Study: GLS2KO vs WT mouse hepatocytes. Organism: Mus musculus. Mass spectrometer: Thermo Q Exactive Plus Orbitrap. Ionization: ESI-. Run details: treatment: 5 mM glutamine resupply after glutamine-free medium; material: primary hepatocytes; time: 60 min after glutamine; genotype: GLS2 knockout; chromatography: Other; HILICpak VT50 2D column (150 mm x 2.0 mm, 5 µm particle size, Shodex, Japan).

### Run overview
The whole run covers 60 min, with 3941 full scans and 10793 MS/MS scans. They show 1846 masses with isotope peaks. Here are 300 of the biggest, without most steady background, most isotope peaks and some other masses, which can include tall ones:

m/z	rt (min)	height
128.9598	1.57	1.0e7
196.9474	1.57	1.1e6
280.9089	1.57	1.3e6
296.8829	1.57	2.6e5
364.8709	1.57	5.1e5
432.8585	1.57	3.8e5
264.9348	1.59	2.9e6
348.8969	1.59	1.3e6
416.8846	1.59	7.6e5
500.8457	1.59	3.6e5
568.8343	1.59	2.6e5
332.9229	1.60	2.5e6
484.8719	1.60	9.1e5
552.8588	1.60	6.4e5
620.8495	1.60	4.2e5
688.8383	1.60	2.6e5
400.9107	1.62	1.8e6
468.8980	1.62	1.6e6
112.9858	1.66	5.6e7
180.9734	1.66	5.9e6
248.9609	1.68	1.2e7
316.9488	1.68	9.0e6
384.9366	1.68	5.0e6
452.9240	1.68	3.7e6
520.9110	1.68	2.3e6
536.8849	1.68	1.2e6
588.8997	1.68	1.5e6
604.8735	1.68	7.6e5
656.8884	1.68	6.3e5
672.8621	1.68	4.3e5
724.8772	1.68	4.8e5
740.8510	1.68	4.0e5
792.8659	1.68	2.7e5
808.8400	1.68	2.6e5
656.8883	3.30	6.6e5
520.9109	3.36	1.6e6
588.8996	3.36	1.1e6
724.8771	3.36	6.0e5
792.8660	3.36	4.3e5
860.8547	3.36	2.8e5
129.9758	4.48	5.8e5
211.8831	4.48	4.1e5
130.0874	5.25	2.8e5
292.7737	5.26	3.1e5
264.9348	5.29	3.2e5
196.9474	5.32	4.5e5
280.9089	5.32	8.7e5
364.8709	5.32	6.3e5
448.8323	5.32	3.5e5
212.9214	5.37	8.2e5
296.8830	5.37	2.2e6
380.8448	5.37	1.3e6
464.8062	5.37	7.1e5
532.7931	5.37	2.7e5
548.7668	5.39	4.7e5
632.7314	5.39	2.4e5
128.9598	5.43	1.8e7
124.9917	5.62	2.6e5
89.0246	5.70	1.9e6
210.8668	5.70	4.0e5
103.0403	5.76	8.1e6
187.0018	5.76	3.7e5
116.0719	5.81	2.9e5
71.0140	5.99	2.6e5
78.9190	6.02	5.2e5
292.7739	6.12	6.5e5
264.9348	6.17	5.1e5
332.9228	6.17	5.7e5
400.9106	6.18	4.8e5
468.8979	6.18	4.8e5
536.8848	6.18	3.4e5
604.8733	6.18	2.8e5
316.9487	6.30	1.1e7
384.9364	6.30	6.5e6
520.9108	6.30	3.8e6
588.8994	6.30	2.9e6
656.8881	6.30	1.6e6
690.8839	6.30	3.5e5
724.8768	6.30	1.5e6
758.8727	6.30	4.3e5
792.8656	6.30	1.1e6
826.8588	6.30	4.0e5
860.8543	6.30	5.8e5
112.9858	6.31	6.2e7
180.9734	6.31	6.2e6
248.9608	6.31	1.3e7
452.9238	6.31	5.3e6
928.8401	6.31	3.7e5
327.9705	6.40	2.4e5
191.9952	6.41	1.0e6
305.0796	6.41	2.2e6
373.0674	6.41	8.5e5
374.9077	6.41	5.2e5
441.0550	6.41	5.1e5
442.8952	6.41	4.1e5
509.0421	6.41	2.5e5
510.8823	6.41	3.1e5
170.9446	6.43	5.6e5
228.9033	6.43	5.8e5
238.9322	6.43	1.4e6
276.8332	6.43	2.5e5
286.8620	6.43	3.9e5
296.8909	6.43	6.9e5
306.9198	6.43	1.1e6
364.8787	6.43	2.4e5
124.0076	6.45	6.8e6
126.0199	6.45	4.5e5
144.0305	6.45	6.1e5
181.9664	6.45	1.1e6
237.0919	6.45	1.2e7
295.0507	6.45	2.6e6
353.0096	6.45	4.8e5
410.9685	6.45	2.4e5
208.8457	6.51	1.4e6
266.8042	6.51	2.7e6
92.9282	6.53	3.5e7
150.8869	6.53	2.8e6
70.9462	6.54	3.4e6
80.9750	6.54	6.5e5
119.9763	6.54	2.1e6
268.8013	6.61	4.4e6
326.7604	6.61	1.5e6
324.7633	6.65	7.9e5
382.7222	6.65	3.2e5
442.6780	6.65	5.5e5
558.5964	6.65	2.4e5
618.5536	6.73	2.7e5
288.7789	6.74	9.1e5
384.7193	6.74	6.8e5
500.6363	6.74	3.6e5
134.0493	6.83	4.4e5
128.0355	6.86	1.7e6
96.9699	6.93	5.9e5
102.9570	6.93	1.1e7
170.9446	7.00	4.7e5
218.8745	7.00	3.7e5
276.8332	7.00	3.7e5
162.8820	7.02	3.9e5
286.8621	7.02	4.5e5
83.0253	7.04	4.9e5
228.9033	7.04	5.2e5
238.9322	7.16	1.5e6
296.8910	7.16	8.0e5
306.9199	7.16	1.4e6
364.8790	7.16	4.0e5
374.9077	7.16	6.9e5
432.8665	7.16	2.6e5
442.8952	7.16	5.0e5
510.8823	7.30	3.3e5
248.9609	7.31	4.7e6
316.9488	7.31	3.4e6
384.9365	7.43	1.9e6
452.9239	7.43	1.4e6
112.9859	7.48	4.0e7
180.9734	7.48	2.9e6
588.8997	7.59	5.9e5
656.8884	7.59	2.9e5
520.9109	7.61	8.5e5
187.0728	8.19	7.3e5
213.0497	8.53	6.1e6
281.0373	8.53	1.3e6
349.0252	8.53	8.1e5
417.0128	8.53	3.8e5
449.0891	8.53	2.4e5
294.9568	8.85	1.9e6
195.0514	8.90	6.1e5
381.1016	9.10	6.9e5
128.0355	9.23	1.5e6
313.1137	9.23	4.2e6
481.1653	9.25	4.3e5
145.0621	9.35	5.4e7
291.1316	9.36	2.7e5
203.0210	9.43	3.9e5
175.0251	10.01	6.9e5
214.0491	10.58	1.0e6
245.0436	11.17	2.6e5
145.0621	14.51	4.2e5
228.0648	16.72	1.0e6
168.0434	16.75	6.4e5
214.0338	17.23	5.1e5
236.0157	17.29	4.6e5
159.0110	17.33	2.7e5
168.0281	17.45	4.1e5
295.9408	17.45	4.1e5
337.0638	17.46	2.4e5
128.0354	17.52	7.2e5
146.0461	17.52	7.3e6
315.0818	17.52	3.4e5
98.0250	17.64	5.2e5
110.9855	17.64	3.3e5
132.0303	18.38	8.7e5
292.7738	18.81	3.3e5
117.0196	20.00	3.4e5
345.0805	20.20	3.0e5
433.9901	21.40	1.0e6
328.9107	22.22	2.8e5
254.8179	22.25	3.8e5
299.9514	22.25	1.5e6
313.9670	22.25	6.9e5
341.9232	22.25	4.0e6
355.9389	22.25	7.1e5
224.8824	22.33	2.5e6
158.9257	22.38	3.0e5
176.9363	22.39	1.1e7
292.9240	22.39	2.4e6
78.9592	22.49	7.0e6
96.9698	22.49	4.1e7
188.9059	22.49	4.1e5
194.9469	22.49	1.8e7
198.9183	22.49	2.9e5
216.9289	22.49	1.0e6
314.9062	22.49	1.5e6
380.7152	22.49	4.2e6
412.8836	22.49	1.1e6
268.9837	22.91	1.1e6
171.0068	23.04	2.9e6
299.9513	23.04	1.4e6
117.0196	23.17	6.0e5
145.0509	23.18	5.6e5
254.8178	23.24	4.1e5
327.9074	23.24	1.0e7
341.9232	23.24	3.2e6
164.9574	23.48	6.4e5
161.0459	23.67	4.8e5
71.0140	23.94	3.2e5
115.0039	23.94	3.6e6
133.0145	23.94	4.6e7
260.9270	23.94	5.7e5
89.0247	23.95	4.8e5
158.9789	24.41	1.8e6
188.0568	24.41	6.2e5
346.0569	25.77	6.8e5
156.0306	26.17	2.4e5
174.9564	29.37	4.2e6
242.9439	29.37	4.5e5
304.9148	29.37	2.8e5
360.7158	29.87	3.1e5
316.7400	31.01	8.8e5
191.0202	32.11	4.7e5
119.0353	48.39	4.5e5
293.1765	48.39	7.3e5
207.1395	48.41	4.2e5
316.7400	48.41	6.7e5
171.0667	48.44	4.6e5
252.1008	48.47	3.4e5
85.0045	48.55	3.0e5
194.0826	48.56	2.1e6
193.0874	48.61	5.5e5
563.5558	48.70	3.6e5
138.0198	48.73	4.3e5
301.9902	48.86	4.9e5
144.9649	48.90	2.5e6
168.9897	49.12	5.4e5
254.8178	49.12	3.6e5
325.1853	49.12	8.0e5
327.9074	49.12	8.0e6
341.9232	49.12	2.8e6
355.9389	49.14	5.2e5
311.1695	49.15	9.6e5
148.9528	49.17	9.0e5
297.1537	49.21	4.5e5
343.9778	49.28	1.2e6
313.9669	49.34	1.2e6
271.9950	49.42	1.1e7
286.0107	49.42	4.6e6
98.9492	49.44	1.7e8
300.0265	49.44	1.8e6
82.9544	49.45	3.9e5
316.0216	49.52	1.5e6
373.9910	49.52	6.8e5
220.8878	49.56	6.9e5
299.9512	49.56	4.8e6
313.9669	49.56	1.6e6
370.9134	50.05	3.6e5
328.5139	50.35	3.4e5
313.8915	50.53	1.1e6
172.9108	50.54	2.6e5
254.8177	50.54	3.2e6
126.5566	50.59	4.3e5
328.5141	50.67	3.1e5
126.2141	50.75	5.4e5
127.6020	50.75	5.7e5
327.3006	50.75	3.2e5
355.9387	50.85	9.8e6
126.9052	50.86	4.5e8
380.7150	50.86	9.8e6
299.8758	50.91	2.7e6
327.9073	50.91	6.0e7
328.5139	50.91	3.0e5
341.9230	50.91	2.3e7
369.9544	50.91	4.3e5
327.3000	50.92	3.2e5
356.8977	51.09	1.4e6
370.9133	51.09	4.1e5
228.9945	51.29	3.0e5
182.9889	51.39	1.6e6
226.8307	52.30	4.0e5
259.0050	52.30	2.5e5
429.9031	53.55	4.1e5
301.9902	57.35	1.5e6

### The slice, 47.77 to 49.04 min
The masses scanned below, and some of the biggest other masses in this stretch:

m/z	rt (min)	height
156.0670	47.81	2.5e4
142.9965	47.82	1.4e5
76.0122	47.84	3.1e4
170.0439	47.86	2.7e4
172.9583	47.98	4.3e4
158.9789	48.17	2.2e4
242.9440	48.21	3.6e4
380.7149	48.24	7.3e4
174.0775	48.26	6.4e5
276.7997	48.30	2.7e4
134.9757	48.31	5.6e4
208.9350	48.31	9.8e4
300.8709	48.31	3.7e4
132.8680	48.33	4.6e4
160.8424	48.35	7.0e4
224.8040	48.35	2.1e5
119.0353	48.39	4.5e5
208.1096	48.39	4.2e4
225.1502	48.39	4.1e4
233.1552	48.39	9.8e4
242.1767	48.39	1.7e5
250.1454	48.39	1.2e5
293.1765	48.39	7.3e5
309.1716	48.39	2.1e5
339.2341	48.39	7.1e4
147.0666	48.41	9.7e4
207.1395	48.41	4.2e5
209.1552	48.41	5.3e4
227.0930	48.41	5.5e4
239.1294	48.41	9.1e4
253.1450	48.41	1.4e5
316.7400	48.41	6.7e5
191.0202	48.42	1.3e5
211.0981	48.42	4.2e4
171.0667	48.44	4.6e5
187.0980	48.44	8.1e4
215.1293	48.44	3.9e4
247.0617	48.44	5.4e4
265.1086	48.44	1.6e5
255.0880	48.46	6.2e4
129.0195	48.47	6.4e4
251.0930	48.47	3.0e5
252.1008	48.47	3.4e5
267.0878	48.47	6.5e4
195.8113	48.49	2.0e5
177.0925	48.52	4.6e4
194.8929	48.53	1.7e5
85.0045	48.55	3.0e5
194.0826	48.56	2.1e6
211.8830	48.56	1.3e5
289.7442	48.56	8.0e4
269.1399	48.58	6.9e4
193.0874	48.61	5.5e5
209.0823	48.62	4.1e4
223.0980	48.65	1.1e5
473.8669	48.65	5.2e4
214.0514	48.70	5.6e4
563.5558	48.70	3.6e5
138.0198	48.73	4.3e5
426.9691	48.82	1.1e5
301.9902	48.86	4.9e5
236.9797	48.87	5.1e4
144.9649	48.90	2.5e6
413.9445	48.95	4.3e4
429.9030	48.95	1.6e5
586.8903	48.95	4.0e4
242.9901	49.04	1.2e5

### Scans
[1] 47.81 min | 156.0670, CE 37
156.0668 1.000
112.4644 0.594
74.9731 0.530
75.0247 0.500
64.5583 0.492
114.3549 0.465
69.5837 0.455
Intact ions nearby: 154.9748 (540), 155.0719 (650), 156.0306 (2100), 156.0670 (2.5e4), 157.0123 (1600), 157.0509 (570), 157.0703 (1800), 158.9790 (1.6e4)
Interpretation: Composition C7H10NO3-; not identified further. Another ion of the same compound would help confirm this. Some main peaks are unassigned, so the spectrum may be mixed.

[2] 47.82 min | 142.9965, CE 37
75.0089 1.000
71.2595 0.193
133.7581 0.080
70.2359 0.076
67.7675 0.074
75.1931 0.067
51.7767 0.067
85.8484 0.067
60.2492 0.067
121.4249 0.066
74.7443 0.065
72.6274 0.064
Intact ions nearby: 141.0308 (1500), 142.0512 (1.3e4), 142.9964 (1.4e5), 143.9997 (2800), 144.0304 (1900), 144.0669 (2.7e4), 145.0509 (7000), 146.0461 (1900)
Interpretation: Ion formula probably C3H4NaO5-. Another ion of the same compound would help confirm this. (p = 0.81).
Peaks: 75.0089 = C2H3O3- loss of CHNaO2

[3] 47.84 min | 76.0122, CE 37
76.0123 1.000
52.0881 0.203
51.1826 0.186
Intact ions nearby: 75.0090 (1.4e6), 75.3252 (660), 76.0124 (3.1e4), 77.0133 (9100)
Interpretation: Composition C2H3O3-; not identified further. The selected precursor is its M+1 isotope peak.

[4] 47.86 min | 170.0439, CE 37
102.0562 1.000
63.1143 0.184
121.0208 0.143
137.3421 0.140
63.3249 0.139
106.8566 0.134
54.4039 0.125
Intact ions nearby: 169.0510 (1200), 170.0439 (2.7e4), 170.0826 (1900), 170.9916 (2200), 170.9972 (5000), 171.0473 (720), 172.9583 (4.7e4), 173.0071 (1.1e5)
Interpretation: Ion formula probably C5H9NNaO4-. Another ion of the same compound would help confirm this. (p = 0.83).
Peaks: 102.0562 = C4H8NO2- loss of CHNaO2

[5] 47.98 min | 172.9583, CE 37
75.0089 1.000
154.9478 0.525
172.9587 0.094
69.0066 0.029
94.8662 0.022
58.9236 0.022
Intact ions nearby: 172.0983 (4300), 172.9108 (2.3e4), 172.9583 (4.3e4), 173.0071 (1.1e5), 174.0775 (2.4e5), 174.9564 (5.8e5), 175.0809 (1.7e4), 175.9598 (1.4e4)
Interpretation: Mass differences fit H2O to 154.9478. The spectrum may be mixed.

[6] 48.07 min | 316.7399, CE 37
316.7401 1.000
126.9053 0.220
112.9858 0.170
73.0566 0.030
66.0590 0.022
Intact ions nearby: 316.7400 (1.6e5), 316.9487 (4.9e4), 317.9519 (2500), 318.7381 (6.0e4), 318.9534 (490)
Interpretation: Likely inorganic or metal-containing ion. (p = 0.65)

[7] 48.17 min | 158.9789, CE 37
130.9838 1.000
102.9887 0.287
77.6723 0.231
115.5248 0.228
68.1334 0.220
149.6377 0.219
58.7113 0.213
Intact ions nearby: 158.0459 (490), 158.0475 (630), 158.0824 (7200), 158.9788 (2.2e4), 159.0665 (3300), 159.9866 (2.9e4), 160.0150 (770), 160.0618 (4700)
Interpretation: Reads as magnesium adduct ion (MgC3H3O6-). (p = 0.86)

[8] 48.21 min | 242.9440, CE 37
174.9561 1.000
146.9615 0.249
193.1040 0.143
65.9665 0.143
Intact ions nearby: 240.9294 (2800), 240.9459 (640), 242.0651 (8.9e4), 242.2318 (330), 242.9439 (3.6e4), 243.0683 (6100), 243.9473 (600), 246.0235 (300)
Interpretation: Likely inorganic or metal-containing ion. (p = 0.65)

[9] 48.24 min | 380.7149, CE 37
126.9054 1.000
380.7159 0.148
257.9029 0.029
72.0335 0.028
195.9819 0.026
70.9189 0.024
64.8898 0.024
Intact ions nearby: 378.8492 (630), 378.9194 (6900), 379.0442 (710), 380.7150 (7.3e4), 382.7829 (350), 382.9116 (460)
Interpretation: Likely inorganic or metal-containing ion. (p = 0.65)

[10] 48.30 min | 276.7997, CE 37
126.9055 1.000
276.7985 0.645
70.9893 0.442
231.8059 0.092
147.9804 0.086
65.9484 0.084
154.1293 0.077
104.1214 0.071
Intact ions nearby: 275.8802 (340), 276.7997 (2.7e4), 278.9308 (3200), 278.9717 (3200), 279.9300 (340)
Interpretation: Likely inorganic or metal-containing ion. (p = 0.65)

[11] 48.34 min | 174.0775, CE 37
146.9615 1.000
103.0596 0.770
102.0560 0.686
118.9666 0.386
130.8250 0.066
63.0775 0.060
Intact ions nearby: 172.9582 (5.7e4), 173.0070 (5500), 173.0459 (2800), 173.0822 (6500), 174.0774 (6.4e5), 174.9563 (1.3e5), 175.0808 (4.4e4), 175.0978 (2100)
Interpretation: Ion formula probably C7H12NO4-. Some main peaks are unassigned, so the spectrum may be mixed.

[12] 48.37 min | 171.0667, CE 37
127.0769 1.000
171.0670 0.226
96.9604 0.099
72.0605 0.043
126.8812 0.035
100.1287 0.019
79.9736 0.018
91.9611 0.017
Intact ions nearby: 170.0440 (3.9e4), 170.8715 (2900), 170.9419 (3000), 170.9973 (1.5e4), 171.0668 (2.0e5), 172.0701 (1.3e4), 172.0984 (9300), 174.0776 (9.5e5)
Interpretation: Likely formula C8H12O4 ([M-H]-, ion C8H11O4-). (p = 0.91).
Ranked candidates for C8H12O4 [M-H]-: 1,4-Cyclohexanedicarboxylic acid, O=C(O)C1CCC(C(=O)O)CC1 10%; 2-propan-2-ylpent-2-enedioic acid, CC(C)C(=CCC(=O)O)C(=O)O 3%; 1-methylcyclopentane-1,2-dicarboxylic acid, CC1(C(=O)O)CCCC1C(=O)O 3%; other 84%
Peaks: 171.0670 = C8H11O4- (precursor); 127.0769 = C7H11O2- loss of CO2

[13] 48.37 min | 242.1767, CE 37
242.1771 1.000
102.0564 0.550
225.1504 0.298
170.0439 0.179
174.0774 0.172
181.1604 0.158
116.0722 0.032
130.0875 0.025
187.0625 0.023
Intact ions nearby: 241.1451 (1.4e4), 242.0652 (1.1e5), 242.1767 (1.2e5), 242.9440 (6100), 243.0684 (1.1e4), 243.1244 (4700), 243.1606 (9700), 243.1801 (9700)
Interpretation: Likely formula C13H25NO3 ([M-H]-, ion C13H24NO3-). (p = 0.96).
Ranked candidates for C13H25NO3 [M-H]-: 2-amino-4-oxotridecanoic acid, CCCCCCCCCC(=O)CC(N)C(=O)O 9%; C9:0 GABA, CCCCCCCCC(=O)NCCCC(=O)O (in silico) 5%; other 86%
Peaks: 242.1771 = C13H24NO3- (precursor); 225.1504 = C13H21O3- loss of NH3; 181.1604 = C12H21O- loss of CH3NO2; 130.0875 = C6H12NO2- loss of C7H12O; 116.0722 = C5H10NO2- loss of C8H14O; 102.0564 = C4H8NO2- loss of C9H16O

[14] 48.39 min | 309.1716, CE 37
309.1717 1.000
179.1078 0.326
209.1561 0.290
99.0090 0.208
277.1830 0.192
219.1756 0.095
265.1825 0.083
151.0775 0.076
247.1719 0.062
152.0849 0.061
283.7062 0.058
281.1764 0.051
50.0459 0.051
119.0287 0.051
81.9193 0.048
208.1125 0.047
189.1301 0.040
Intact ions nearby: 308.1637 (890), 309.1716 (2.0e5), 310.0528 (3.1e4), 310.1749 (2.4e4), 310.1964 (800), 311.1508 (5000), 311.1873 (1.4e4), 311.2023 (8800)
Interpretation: Likely formula C17H26O5 ([M-H]-, ion C17H25O5-). (p = 0.82).
Ranked candidates for C17H26O5 [M-H]-: CCCCC12CCC3C(C)CCC4CC(=O)OC(O1)C43OO2 6%; CC(C)CC12CCC3C(C)CCC4CC(=O)OC(O1)C43OO2 4%; other 90%
Peaks: 309.1717 = C17H25O5- (precursor); 281.1764 = C16H25O4- loss of CO; 265.1825 = C16H25O3- loss of CO2; 247.1719 = C16H23O2- loss of CH2O3; 219.1756 = C15H23O- loss of C2H2O4; 209.1561 = C13H21O2- loss of C4H4O3; 179.1078 = C11H15O2- loss of C6H10O3; 152.0849 = C9H12O2-•; 151.0775 = C9H11O2- loss of C8H14O3; 99.0090 = C4H3O3-

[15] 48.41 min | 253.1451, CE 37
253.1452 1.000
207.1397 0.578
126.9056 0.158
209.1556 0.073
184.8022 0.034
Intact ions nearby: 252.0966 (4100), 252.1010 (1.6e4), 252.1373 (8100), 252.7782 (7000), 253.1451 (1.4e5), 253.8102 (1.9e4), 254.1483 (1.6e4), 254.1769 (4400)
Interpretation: Composition C14H21O4-; not identified further. (p = 0.99).
Peaks: 253.1452 = C14H21O4- (precursor); 209.1556 = C13H21O2- loss of CO2; 207.1397 = C13H19O2- loss of CH2O2

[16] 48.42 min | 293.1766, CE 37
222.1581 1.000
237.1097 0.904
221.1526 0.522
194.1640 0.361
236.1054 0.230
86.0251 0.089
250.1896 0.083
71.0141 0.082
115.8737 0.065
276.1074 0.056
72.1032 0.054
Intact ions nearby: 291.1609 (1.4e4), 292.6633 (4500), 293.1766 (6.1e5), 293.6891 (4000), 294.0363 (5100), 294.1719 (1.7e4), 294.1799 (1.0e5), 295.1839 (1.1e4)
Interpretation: Likely formula C17H26O4 ([M-H]-, ion C17H25O4-). Some main peaks are unassigned, so the spectrum may be mixed.

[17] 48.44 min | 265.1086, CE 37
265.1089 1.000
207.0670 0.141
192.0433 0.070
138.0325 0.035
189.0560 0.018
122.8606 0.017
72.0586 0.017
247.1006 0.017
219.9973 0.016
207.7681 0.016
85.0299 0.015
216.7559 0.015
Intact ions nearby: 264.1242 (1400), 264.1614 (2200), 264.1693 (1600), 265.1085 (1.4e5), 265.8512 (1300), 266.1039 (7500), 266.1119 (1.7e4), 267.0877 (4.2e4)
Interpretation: Composition C14H17O5-; not identified further. (p = 0.99).
Peaks: 265.1089 = C14H17O5- (precursor); 207.0670 = C11H11O4- loss of C3H6O; 192.0433 = C10H8O4-•; 189.0560 = C11H9O3- loss of C3H8O2; 138.0325 = C7H6O3-•; 85.0299 = C4H5O2- loss of C10H12O3

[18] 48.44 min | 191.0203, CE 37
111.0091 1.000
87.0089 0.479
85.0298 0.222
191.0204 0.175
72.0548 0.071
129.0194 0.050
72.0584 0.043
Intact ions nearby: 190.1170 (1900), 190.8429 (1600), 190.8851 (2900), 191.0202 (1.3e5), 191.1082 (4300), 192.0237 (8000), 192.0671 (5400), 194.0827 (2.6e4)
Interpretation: [M-H]- of C6H8O7; probably Citric acid, O=C(O)CC(O)(CC(=O)O)C(=O)O or a near isomer. (p = 0.83).
Ranked candidates for C6H8O7 [M-H]-: Citric acid, O=C(O)CC(O)(CC(=O)O)C(=O)O 47%; other 53%
Peaks: 191.0204 = C6H7O7- (precursor); 129.0194 = C5H5O4- loss of CH2O3; 111.0091 = C5H3O3- loss of CH4O4; 87.0089 = C3H3O3- loss of C3H4O4; 85.0298 = C4H5O2- loss of C2H2O5

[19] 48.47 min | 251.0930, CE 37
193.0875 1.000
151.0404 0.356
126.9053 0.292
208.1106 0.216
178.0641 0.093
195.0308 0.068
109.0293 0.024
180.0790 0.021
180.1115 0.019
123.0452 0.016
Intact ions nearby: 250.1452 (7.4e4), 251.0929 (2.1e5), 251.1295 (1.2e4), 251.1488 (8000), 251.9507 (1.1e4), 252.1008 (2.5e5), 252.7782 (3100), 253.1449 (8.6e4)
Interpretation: Ion formula probably C13H15O5-. (p = 0.74).
Ranked candidates for C13H16O5 [M-H]-: 2-(6-formyl-2-methyl-3-propoxyphenoxy)acetic acid, CCCOc1ccc(C=O)c(OCC(=O)O)c1C 20%; other 80%
Peaks: 195.0308 = C9H7O5- loss of C4H8; 193.0875 = C11H13O3- loss of C2H2O2; 151.0404 = C8H7O3- loss of C5H8O2

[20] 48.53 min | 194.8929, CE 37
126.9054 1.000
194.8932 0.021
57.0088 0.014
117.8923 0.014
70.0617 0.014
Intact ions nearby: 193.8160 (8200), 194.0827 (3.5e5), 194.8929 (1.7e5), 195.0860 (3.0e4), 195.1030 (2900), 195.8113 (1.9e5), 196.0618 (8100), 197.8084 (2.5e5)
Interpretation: Likely inorganic or metal-containing ion. (p = 0.65)

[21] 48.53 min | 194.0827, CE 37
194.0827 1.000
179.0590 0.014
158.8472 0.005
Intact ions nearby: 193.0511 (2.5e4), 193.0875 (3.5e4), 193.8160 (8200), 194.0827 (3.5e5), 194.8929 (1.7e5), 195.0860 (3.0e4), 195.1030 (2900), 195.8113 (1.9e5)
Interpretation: Ion formula probably C10H12NO3-. A better scan would help confirm this. (p = 0.75).
Peaks: 194.0827 = C10H12NO3- (precursor); 179.0590 = C9H9NO3-•

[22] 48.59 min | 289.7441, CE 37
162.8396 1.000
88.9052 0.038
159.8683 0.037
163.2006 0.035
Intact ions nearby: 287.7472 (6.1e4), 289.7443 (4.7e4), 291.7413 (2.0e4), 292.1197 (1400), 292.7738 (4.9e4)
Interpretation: Likely inorganic or metal-containing ion. (p = 0.65)

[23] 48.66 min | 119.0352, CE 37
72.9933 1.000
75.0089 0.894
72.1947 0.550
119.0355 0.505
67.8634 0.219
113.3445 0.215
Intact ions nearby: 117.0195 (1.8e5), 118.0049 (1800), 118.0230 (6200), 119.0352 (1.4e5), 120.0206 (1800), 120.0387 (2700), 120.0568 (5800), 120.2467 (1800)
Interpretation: Composition C4H7O4-; not identified further. (p = 1.00).
Peaks: 119.0355 = C4H7O4- (precursor); 75.0089 = C2H3O3- loss of C2H4O; 72.9933 = C2HO3- loss of C2H6O

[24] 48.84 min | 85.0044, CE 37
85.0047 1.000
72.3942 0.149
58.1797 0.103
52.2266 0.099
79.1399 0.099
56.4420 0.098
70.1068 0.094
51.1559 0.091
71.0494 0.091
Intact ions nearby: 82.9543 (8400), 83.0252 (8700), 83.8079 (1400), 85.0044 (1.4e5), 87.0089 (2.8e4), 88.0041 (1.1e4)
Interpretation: Composition C2HN2O2-; not identified further. A better scan would help confirm this.

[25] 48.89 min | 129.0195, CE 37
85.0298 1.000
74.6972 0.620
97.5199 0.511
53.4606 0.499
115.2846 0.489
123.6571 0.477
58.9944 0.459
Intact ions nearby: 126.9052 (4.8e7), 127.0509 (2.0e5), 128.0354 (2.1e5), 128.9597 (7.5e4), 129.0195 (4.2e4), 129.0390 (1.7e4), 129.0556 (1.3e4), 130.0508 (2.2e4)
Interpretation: Likely formula C5H6O4 ([M-H]-, ion C5H5O4-). Some main peaks are unassigned, so the spectrum may be mixed. The spectrum may be mixed.

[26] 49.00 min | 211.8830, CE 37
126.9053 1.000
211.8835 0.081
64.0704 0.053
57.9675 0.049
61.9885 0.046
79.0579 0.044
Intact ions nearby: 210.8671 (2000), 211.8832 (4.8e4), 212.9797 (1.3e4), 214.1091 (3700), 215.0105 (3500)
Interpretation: Likely inorganic or metal-containing ion. (p = 0.65)

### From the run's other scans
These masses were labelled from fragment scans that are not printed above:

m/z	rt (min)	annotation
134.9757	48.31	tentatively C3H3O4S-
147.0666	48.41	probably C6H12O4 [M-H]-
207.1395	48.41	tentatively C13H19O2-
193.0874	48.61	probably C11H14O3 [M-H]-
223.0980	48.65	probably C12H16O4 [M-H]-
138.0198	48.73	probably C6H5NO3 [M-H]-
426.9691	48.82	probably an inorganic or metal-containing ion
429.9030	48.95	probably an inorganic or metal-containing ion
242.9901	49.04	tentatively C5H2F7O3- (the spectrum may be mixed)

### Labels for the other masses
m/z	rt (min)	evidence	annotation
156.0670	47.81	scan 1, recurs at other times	probably C7H10NO3- (the spectrum may be mixed) (perhaps background, or a peak's tail)
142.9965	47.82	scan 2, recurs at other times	tentatively C3H4NaO5- (perhaps background, or a peak's tail)
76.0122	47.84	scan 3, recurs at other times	perhaps an isotope peak of C2H3O3- (perhaps background, or a peak's tail)
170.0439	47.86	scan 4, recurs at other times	tentatively C5H9NNaO4- (perhaps background, or a peak's tail)
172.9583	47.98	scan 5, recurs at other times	unassigned (perhaps background, or a peak's tail)
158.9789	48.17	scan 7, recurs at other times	probably a magnesium adduct ion (perhaps background, or a peak's tail)
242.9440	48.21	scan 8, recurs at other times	probably an inorganic or metal-containing ion (perhaps background, or a peak's tail)
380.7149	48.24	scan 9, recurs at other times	probably an inorganic or metal-containing ion (perhaps background, or a peak's tail)
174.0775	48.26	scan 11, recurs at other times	tentatively C7H12NO4- (the spectrum may be mixed) (perhaps background, or a peak's tail)
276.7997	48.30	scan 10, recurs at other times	probably an inorganic or metal-containing ion (perhaps background, or a peak's tail)
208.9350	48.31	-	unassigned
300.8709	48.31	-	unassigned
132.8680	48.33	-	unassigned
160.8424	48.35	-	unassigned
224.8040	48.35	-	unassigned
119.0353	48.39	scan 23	C4H7O4-
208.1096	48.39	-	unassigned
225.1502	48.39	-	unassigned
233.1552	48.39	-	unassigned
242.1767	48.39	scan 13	probably C13H25NO3 [M-H]-
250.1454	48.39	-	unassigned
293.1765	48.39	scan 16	probably C17H26O4 [M-H]- (the spectrum may be mixed)
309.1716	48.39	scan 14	probably C17H26O5 [M-H]-
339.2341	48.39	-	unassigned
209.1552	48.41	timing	probably an in-source fragment of the molecule that gives 253.1450 (C14H21O4-)
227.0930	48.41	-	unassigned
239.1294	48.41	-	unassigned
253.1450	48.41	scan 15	C14H21O4-
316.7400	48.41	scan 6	probably an inorganic or metal-containing ion
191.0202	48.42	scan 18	likely Citric acid or an isomer, C6H8O7 [M-H]-
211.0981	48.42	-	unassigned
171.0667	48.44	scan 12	probably C8H12O4 [M-H]-
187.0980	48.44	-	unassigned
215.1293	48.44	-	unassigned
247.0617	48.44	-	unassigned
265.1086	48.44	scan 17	C14H17O5-
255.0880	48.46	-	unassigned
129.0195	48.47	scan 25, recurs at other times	probably C5H6O4 [M-H]- (the spectrum may be mixed) (perhaps background, or a peak's tail)
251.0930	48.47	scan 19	tentatively C13H15O5-
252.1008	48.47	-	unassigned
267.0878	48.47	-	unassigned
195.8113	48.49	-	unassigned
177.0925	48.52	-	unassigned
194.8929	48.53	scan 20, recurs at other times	probably an inorganic or metal-containing ion (perhaps background, or a peak's tail)
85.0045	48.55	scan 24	probably C2HN2O2-
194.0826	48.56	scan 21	tentatively C10H12NO3-
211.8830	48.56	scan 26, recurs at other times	probably an inorganic or metal-containing ion (perhaps background, or a peak's tail)
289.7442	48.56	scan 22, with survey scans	probably an isotope peak of 287.7471
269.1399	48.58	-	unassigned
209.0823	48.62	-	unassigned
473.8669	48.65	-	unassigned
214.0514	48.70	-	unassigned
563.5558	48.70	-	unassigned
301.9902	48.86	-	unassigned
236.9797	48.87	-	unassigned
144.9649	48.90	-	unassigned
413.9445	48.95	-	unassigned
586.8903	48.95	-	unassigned